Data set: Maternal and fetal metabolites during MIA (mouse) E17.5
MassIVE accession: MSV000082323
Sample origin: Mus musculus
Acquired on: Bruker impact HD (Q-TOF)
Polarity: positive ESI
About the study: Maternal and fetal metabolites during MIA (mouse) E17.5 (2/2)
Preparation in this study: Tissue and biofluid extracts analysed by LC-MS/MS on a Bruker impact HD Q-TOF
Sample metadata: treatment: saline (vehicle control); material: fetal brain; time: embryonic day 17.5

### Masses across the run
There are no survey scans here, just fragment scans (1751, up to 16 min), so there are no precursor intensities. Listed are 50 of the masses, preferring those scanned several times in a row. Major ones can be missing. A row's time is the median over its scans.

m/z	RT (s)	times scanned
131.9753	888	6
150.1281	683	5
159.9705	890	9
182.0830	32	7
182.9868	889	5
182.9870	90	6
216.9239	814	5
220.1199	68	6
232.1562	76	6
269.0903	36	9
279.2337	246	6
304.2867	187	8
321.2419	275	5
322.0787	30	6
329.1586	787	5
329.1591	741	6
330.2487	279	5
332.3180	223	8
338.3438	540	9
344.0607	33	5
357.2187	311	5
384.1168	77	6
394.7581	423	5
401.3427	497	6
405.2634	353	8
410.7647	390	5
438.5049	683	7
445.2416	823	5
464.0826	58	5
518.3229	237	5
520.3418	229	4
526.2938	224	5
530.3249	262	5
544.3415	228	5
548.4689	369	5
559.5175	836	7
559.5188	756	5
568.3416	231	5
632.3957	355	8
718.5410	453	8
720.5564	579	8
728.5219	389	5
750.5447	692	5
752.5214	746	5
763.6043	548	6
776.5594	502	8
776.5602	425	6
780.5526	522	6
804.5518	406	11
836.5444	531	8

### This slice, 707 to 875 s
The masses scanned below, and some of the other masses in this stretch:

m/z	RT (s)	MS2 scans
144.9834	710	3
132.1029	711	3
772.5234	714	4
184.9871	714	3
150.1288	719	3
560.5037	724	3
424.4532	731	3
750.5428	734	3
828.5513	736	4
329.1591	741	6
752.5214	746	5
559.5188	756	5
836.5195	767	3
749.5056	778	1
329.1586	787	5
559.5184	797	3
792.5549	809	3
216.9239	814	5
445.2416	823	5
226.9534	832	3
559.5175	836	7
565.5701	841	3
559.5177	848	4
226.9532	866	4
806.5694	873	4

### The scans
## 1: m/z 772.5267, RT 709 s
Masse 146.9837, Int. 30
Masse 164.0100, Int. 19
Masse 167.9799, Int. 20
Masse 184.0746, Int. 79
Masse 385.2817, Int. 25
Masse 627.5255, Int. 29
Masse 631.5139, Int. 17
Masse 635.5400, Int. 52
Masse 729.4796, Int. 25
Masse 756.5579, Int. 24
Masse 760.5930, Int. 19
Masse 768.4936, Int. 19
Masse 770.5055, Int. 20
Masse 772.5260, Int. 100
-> Ion formula probably C43H76NNaO7P+. Class: Glycerophospholipids. This ion alone may not settle the call.
Annotated peaks:
- 772.5260 C43H76NNaO7P+ precursor
- 729.4796 C40H69NNaO7P+•
- 635.5400 C41H72NaO3+ (loss of C2H4NO4P)
- 164.0100 C2H8NNaO4P+
- 146.9837 C2H5NaO4P+

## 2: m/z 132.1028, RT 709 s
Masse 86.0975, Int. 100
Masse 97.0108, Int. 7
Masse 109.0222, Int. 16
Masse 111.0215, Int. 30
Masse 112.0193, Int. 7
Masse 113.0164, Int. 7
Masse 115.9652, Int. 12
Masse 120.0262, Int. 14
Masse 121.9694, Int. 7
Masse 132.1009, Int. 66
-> Formula candidates: C6H14NO2+, score 0.29. Neutral losses: CH2O2 to 86.0975. Small ions: 86.0975 C5H12N+. Often a marker: 86.0975 (leucine or isoleucine immonium); isomers are possible.

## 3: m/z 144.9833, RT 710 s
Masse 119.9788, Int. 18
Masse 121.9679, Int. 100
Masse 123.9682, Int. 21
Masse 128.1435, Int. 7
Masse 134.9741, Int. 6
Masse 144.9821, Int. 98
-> Likely inorganic or metal-containing ion.

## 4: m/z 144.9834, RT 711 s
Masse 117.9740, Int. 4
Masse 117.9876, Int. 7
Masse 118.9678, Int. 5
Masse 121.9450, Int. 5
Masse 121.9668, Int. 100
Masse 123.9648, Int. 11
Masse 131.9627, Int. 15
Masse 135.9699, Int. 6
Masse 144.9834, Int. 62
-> Likely inorganic or metal-containing ion.

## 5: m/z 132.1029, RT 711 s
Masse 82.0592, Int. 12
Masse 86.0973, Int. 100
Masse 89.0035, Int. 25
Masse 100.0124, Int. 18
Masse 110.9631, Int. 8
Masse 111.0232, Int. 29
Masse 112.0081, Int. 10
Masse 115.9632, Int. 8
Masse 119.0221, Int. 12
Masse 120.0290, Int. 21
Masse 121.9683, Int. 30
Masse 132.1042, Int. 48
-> C6H14NO2+; most likely C6H13NO2 as [M+H]+. No structure assigned.

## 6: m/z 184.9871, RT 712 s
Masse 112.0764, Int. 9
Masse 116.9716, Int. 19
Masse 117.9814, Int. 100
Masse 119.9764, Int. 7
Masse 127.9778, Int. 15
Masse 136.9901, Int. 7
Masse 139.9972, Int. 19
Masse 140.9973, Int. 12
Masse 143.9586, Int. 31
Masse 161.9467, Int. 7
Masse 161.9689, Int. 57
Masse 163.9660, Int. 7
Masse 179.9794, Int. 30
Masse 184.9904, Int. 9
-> Likely inorganic or metal-containing ion.

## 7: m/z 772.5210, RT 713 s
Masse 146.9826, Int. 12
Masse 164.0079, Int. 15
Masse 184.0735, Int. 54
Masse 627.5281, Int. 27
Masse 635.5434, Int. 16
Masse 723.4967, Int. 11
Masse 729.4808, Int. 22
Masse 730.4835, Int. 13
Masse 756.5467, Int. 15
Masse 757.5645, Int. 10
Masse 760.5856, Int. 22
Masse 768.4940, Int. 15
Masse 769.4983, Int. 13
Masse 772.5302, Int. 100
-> No annotation.

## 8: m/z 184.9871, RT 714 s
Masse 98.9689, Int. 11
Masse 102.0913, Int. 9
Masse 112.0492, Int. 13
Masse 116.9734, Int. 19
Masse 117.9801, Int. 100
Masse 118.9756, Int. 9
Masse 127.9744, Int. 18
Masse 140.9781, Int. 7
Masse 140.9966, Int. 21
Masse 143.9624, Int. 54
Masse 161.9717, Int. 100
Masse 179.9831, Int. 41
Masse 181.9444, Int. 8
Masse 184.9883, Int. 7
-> Likely inorganic or metal-containing ion.

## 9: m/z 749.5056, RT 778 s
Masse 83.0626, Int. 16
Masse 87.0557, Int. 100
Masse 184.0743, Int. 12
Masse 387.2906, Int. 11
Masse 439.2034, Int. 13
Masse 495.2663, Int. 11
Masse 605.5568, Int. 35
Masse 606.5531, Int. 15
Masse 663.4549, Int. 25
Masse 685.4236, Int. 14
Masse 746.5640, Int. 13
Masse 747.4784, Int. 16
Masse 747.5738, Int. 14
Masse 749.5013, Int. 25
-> Small ions: 87.0557 C3H7N2O+.

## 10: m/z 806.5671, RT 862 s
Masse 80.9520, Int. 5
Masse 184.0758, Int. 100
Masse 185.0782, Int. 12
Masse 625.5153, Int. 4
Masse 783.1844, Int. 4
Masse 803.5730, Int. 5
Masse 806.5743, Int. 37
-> Tentatively the lipid PC 38:6 (C46H80NO8P, [M+H]+). A better scan would help confirm this.
Annotated peaks:
- 806.5743 C46H81NO8P+ precursor
- 184.0758 C5H15NO4P+

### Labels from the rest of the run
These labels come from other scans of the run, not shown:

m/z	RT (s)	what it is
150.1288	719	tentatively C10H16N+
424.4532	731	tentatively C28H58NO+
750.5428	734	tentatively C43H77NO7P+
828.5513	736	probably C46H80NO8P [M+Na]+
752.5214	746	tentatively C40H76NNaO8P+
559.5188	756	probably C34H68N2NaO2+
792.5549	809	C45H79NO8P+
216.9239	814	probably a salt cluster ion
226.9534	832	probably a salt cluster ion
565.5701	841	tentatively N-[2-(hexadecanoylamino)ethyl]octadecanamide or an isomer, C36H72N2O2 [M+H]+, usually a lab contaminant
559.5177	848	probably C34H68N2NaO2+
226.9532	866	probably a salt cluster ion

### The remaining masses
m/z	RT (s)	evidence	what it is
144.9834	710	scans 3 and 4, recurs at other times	probably an inorganic or metal-containing ion (perhaps background, or a peak's tail)
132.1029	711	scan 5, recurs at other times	probably C6H13NO2 [M+H]+ (perhaps background, or a peak's tail)
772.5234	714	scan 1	tentatively C43H76NNaO7P+
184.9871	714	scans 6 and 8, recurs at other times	probably an inorganic or metal-containing ion (perhaps background, or a peak's tail)
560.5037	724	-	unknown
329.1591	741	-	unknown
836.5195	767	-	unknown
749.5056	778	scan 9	unknown
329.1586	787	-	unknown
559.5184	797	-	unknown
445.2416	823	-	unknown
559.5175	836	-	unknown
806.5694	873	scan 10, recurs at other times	tentatively PC 38:6, C46H80NO8P [M+H]+ (perhaps background, or a peak's tail)